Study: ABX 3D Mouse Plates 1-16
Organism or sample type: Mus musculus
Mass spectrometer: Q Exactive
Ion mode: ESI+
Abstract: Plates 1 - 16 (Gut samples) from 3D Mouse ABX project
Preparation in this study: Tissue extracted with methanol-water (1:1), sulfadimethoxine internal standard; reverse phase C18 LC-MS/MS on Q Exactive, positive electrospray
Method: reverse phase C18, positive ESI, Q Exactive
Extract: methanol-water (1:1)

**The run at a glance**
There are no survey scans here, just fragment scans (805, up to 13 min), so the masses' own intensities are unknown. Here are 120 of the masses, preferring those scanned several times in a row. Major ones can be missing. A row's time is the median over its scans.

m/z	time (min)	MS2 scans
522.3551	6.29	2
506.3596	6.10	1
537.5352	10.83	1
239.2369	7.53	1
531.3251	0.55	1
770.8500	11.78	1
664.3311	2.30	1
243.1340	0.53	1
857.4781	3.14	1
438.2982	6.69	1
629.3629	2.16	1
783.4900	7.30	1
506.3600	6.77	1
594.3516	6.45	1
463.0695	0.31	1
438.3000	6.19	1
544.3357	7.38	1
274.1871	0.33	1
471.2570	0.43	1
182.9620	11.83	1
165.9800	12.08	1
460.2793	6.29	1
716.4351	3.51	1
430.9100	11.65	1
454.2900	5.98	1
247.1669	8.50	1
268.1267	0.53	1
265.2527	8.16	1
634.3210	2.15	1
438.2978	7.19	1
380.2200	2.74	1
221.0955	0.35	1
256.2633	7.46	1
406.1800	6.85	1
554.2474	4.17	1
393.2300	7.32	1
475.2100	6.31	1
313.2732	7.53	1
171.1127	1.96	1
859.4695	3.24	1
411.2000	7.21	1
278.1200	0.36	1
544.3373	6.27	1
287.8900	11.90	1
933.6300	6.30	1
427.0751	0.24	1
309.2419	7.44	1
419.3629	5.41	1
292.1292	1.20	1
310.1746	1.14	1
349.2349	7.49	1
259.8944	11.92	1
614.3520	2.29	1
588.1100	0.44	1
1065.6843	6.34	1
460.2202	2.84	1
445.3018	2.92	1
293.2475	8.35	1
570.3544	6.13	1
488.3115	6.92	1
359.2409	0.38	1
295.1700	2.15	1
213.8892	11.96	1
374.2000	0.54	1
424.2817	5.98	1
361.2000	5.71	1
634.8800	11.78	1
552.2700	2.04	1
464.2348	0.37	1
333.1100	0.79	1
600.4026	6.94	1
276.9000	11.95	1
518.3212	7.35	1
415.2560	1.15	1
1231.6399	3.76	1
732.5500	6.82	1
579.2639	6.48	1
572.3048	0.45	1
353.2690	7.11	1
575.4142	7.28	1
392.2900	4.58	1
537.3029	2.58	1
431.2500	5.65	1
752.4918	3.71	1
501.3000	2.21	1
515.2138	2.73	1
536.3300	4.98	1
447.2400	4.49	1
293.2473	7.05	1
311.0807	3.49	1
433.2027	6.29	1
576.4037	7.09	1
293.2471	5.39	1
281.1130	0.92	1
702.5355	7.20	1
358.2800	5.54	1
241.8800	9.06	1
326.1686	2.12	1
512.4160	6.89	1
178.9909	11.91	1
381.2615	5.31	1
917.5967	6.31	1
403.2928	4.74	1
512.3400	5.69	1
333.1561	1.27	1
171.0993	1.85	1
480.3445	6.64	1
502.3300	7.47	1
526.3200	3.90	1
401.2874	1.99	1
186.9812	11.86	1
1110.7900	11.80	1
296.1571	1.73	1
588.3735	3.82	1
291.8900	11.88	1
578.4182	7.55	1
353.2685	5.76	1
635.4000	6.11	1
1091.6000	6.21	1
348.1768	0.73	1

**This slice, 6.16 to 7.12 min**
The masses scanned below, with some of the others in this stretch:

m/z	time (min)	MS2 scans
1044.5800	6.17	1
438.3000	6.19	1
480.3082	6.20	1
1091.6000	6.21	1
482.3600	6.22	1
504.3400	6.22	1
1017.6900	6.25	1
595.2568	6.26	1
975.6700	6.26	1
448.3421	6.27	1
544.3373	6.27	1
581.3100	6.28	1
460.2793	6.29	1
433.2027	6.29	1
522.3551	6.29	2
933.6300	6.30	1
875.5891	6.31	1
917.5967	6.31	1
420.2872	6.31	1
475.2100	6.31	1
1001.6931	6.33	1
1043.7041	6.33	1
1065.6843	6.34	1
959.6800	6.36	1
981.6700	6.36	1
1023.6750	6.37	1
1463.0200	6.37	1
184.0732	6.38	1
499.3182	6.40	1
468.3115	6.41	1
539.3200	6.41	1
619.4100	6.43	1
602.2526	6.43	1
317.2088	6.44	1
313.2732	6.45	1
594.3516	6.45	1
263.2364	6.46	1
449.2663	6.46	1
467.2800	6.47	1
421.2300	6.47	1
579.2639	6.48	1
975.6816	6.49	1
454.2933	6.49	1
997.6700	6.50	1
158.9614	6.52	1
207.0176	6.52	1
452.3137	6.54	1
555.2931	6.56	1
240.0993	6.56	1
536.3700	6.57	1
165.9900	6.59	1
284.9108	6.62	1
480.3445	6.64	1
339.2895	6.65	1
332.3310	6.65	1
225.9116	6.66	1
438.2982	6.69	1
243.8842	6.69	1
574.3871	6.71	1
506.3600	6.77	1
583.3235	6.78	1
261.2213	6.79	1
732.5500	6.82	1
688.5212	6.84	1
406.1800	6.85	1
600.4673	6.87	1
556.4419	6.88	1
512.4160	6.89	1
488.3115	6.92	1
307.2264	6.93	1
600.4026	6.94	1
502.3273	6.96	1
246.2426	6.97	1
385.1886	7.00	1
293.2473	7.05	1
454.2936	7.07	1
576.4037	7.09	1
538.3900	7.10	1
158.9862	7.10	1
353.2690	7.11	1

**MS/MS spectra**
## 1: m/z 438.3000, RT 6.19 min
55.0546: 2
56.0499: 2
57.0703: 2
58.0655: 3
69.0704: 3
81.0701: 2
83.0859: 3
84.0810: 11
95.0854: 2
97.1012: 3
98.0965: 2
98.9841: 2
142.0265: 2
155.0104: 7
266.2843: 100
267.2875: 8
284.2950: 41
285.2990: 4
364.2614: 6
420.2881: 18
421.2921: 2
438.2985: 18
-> Losses: H2O (water) to 420.2881, C3H6O2 (methyl acetate or propionic acid) to 364.2614. Lipid LPE O-16:1 (C21H44NO6P, [M+H]+), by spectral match. The chain is known only by its carbons and double bonds.

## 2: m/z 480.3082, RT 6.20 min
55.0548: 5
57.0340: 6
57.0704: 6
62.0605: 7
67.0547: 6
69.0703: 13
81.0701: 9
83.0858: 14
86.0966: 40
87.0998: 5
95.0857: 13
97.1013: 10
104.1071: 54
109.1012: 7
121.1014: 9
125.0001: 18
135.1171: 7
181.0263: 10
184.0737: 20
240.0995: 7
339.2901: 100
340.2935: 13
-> Assigned ions: 339.2901 C21H39O3+, 184.0737 C5H15NO4P+, 125.0001 C2H6O4P+, 104.1071 C5H14NO+, 86.0966 C5H12N+, 83.0858 C6H11+. The ion is C23H47NO7P+. Class: Glycerophospholipids.

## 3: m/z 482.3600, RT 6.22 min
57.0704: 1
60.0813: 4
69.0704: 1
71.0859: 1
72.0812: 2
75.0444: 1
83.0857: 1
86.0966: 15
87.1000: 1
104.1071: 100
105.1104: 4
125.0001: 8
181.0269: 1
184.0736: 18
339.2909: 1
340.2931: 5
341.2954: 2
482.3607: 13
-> Characteristic ions: 184.0736 phosphocholine head group, 104.1071 choline. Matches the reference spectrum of LPC O-16:0: C24H52NO6P, ion [M+H]+. Class: ether lysophosphatidylcholine.

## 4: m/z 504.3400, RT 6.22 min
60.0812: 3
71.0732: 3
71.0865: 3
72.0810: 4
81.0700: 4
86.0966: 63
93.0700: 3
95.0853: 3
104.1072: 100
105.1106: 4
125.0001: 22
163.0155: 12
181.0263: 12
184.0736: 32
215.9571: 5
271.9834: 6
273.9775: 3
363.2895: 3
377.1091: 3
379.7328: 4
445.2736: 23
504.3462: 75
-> Elutes with scan 3, and together they fit one molecule, C24H52NO6P, as [M+H]+ there and [M+Na]+ here. The ion is then C24H52NNaO6P+.

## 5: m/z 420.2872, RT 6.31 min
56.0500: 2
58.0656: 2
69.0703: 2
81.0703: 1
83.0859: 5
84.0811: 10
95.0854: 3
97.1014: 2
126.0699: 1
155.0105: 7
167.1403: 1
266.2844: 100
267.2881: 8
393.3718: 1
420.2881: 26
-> Tentatively the lipid LPE O-16:1 (C21H44NO6P, [M+H-H2O]+). This ion alone may not settle the call.

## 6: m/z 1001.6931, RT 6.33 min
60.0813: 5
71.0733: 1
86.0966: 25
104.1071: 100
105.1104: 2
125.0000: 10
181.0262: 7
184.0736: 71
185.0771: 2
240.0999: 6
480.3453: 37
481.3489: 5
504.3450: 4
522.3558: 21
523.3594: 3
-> Low-mass fragments fit 104.1071 C5H14NO+, 86.0966 C5H12N+, 60.0813 C3H10N+. Possible markers: 104.1071 (choline). No confident formula. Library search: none.

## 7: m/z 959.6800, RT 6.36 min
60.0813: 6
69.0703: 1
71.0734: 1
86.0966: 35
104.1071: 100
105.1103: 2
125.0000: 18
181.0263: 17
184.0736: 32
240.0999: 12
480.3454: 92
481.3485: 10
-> Best ion formula, uncertain: C48H101N2O12P2+.

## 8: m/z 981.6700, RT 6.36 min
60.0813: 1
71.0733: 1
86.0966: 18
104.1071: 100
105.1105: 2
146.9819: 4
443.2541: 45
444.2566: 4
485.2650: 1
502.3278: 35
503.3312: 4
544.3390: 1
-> Low-mass fragments fit 104.1071 C5H14NO+, 86.0966 C5H12N+. Possible markers: 104.1071 (choline), 86.0966 (leucine or isoleucine immonium). No confident formula. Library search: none.

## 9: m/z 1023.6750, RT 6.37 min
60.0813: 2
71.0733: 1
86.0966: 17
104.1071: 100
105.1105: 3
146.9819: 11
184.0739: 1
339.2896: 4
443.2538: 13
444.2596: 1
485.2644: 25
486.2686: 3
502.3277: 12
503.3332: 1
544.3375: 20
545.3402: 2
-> Low-mass fragments fit 104.1071 C5H14NO+, 86.0966 C5H12N+. Possible markers: 104.1071 (choline). No confident formula. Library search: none.

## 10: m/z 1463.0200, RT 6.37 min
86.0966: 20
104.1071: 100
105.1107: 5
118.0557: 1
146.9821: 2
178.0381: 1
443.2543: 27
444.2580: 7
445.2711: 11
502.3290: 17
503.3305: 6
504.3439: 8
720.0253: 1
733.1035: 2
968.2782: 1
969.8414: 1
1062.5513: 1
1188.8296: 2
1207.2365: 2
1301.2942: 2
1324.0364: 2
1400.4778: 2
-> Low-mass fragments fit 104.1071 C5H14NO+, 86.0966 C5H12N+. Possible markers: 104.1071 (choline), 86.0966 (leucine or isoleucine immonium). No confident formula. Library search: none.

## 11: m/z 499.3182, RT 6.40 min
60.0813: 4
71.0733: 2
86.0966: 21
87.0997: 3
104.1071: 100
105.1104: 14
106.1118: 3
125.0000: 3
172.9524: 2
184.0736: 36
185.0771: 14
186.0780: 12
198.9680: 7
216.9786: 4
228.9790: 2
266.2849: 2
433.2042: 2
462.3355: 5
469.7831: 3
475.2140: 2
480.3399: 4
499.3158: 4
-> Low-mass fragments fit 104.1071 C5H14NO+, 86.0966 C5H12N+. Possible markers: 104.1071 (choline). No confident formula. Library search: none.

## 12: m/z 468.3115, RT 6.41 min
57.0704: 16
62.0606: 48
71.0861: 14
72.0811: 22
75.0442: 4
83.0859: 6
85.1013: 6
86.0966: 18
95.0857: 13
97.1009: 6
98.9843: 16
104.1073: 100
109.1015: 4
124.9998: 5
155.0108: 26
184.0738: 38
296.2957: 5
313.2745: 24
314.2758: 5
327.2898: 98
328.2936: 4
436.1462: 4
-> Formula candidates: C29H42NO4+ 0.73. The first would be C29H41NO4 as [M+H]+. Assuming C29H42NO4+: assigned ions: 104.1073 C5H14NO+, 62.0606 C2H8NO+. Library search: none.

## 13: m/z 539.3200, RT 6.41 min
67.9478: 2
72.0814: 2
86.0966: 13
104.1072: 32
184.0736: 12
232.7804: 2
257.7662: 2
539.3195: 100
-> Low-mass fragments fit 104.1072 C5H14NO+, 86.0966 C5H12N+, 72.0814 C4H10N+. Possible markers: 104.1072 (choline). No confident formula. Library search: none.

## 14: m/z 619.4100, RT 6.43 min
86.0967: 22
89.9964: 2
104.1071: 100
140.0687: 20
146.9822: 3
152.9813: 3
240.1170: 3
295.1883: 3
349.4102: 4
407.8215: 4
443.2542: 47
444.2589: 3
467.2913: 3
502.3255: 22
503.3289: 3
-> Low-mass fragments fit 104.1071 C5H14NO+, 86.0967 C5H12N+. Possible markers: 104.1071 (choline), 86.0967 (leucine or isoleucine immonium). No confident formula. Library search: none.

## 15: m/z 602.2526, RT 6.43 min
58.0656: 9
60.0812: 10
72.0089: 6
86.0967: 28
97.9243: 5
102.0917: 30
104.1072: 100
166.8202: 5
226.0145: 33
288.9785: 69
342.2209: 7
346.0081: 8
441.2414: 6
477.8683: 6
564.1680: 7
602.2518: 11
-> Low-mass fragments fit 104.1072 C5H14NO+, 102.0917 C5H12NO+, 86.0967 C5H12N+, 60.0812 C3H10N+, 58.0656 C3H8N+. Possible markers: 104.1072 (choline), 86.0967 (leucine or isoleucine immonium). No confident formula. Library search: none.

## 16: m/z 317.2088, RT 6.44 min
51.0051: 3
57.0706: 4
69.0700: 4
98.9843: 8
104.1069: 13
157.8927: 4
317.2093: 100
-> The ion is C18H30NaO3+. This ion alone may not settle the call.

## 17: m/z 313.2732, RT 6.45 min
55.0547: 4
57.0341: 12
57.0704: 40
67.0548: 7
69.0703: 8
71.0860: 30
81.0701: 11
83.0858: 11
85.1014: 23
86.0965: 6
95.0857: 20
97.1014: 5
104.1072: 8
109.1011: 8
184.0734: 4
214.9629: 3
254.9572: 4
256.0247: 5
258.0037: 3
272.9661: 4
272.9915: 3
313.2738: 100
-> Low-mass fragments fit 95.0857 C7H11+, 85.1014 C6H13+, 71.0860 C5H11+, 57.0704 C4H9+, 57.0341 C3H5O+. No confident formula. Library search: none.

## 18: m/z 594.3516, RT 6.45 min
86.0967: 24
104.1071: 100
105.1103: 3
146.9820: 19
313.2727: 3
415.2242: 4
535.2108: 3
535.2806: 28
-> Fragment formulas: 535.2806 C27H45NaO7P+, 146.9820 C2H5NaO4P+, 104.1071 C5H14NO+, 86.0967 C5H12N+. Tentatively the lipid LPC 22:4 (C30H54NO7P, [M+Na]+).

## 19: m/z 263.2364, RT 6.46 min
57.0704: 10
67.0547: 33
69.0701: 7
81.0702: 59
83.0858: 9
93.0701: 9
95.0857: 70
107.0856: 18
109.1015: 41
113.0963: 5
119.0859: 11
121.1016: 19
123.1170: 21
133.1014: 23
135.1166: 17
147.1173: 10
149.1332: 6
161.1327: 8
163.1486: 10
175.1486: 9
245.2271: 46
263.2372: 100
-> Precursor loses H2O to 245.2271. Assigned product ions: 95.0857 C7H11+, 81.0702 C6H9+. The ion is C18H31O+. Class: Fatty Acyls.

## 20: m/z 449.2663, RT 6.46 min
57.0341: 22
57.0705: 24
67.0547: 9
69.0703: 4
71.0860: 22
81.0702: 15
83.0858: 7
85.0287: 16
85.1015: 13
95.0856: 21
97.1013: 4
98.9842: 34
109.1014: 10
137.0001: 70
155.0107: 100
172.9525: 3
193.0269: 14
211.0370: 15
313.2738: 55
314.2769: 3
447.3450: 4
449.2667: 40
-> Best ion formula, uncertain: C22H42O7P+. This ion alone may not settle the call.

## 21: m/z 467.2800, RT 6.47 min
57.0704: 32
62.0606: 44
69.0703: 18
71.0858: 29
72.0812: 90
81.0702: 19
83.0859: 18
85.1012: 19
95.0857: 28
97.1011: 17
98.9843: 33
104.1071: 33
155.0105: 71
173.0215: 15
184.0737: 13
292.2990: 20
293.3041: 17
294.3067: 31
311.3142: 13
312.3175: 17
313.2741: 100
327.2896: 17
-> Low-mass fragments fit 104.1071 C5H14NO+, 72.0812 C4H10N+, 71.0858 C5H11+, 62.0606 C2H8NO+, 57.0704 C4H9+. Possible markers: 104.1071 (choline). No confident formula. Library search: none.

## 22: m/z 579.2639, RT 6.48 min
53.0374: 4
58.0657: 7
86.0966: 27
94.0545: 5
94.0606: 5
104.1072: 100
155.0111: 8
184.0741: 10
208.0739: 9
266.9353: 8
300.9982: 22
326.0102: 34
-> Low-mass fragments fit 104.1072 C5H14NO+, 86.0966 C5H12N+, 58.0657 C3H8N+. Possible markers: 104.1072 (choline). No confident formula. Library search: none.

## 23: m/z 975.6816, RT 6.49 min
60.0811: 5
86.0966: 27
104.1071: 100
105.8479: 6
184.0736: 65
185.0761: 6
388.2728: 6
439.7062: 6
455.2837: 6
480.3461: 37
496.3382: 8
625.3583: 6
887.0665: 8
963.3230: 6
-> Low-mass fragments fit 104.1071 C5H14NO+, 86.0966 C5H12N+. Possible markers: 104.1071 (choline). No confident formula. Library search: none.

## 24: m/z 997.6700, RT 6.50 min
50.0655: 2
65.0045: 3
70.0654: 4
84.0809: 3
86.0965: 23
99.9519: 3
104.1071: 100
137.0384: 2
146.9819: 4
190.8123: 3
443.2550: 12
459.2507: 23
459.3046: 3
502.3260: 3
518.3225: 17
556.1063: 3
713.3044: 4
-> Low-mass fragments fit 104.1071 C5H14NO+, 86.0965 C5H12N+. Possible markers: 104.1071 (choline), 86.0965 (leucine or isoleucine immonium). No confident formula. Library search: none.

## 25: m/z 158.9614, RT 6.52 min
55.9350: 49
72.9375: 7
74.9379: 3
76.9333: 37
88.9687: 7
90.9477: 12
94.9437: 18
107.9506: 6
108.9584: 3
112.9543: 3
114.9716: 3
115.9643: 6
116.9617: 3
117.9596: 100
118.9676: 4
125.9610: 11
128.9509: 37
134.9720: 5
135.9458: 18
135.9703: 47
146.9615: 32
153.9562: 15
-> Reads as salt cluster ion.

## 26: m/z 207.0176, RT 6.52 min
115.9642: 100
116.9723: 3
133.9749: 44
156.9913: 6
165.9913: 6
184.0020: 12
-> Reads as inorganic or metal-containing ion. This scan alone may not settle the call.

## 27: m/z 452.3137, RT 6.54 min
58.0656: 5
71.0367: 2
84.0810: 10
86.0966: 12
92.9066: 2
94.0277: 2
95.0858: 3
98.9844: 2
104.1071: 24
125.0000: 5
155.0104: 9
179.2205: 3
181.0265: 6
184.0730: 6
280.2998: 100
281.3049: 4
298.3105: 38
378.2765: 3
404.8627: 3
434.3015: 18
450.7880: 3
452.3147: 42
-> Tentatively the lipid LPE O-17:1 (C22H46NO6P, [M+H]+).

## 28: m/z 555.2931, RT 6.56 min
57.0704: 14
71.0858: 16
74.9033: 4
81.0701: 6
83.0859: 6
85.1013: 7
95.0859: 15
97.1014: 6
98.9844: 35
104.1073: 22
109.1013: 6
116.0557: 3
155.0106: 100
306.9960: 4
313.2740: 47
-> Tentatively the lipid LPI 16:0 (C25H49O12P, [M+H-H2O]+).

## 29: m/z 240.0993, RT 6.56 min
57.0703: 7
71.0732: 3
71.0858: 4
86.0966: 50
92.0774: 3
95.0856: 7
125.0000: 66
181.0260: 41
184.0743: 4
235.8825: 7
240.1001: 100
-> Precursor loses C3H9N to 181.0260. [M]+ of C8H19NO5P; a weak lead is C[N+](C)(C)CCOP(=O)(O)OCCC=O or something close to it. Class: Organic phosphoric acids and derivatives.

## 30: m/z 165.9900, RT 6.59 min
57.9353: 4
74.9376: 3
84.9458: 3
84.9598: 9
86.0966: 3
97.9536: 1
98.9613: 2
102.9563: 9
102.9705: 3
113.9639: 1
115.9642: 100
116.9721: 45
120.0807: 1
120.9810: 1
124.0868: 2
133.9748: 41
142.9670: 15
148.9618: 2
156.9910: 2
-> Reads as inorganic or metal-containing ion.

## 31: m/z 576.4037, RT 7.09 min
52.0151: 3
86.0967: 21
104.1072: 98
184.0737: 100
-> Probably LPC 22:2, C30H58NO7P, as [M+H]+.

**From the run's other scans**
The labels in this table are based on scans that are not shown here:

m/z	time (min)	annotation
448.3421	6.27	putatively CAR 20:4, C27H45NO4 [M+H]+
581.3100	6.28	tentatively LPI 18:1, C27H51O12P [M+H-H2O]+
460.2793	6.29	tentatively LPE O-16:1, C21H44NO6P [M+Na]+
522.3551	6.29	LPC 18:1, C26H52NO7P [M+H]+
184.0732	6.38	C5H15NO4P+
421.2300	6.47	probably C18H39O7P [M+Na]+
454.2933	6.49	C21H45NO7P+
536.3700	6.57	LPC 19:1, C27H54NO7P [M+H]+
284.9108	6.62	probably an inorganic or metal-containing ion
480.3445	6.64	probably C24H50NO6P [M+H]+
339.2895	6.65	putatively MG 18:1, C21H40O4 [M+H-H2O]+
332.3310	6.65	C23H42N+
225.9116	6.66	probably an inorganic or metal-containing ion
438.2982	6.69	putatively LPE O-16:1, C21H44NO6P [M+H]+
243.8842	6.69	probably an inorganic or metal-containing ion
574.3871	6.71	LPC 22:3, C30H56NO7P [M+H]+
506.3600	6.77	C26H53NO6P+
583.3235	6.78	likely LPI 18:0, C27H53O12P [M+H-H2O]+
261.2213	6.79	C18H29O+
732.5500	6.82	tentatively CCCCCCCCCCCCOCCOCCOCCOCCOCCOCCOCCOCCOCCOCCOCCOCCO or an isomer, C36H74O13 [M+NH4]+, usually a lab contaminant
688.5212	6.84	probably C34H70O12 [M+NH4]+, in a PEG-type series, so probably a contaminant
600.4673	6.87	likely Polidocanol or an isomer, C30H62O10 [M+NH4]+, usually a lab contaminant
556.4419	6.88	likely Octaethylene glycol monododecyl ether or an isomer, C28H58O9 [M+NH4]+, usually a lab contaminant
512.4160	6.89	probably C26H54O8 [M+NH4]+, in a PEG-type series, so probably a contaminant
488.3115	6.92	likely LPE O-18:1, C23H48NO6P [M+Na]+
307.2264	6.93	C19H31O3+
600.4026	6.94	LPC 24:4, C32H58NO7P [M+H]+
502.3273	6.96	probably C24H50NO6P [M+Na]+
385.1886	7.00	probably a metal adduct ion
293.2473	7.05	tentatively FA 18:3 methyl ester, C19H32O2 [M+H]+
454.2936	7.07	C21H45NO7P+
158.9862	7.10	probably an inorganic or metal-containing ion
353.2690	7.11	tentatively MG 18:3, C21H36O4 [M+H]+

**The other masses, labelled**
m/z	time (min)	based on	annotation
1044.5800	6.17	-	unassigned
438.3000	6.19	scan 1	putatively LPE O-16:1, C21H44NO6P [M+H]+
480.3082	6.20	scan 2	C23H47NO7P+
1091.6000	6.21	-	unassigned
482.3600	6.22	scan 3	putatively LPC O-16:0, C24H52NO6P [M+H]+
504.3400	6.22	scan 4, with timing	probably [M+Na]+ of the molecule that gives 482.3600 (putatively LPC O-16:0)
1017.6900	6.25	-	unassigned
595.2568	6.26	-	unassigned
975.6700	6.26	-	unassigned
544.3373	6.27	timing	probably [M+Na]+ of the molecule that gives 522.3551 (LPC 18:1)
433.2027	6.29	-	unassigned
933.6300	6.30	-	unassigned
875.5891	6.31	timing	probably [2M+H]+ of the molecule that gives 460.2793 (tentatively LPE O-16:1)
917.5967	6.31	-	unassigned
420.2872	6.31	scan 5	tentatively LPE O-16:1, C21H44NO6P [M+H-H2O]+
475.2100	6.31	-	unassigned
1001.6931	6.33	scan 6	unassigned
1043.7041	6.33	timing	probably [2M+H]+ of the molecule that gives 522.3551 (LPC 18:1)
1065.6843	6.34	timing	probably [2M+Na]+ of the molecule that gives 522.3551 (LPC 18:1)
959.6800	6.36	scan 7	tentatively C48H101N2O12P2+
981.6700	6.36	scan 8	unassigned
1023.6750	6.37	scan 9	unassigned
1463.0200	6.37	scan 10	unassigned
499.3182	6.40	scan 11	unassigned
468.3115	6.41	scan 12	unassigned
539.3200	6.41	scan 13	unassigned
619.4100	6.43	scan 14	unassigned
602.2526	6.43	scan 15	unassigned
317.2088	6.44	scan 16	probably C18H30NaO3+
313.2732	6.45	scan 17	unassigned
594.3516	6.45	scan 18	tentatively LPC 22:4, C30H54NO7P [M+Na]+
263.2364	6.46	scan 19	C18H31O+
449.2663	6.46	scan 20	tentatively C22H42O7P+
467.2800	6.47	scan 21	unassigned
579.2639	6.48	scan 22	unassigned
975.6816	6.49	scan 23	unassigned
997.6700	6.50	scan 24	unassigned
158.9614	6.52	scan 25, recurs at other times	probably a salt cluster ion (perhaps background, or a peak's tail)
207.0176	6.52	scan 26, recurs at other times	probably an inorganic or metal-containing ion (perhaps background, or a peak's tail)
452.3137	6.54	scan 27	tentatively LPE O-17:1, C22H46NO6P [M+H]+
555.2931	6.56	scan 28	tentatively LPI 16:0, C25H49O12P [M+H-H2O]+
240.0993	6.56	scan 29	tentatively C[N+](C)(C)CCOP(=O)(O)OCCC=O or an isomer, C8H19NO5P [M]+
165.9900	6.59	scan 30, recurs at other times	probably an inorganic or metal-containing ion (perhaps background, or a peak's tail)
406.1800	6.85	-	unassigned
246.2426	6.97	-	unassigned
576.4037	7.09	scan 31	likely LPC 22:2, C30H58NO7P [M+H]+
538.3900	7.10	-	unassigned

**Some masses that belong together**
- At 6.22 min, 2 masses probably come from one molecule, putatively LPC O-16:0 (C24H52NO6P): 482.3600 [M+H]+ and 504.3400 [M+Na]+.
- At 6.29 min, 2 masses probably come from one molecule, tentatively LPE O-16:1 (C21H44NO6P): 460.2793 [M+Na]+ and 875.5891 [2M+H]+.
- At 6.29 min, 4 masses probably come from one molecule, LPC 18:1 (C26H52NO7P): 522.3551 [M+H]+, 544.3373 [M+Na]+, 1043.7041 [2M+H]+ and 1065.6843 [2M+Na]+.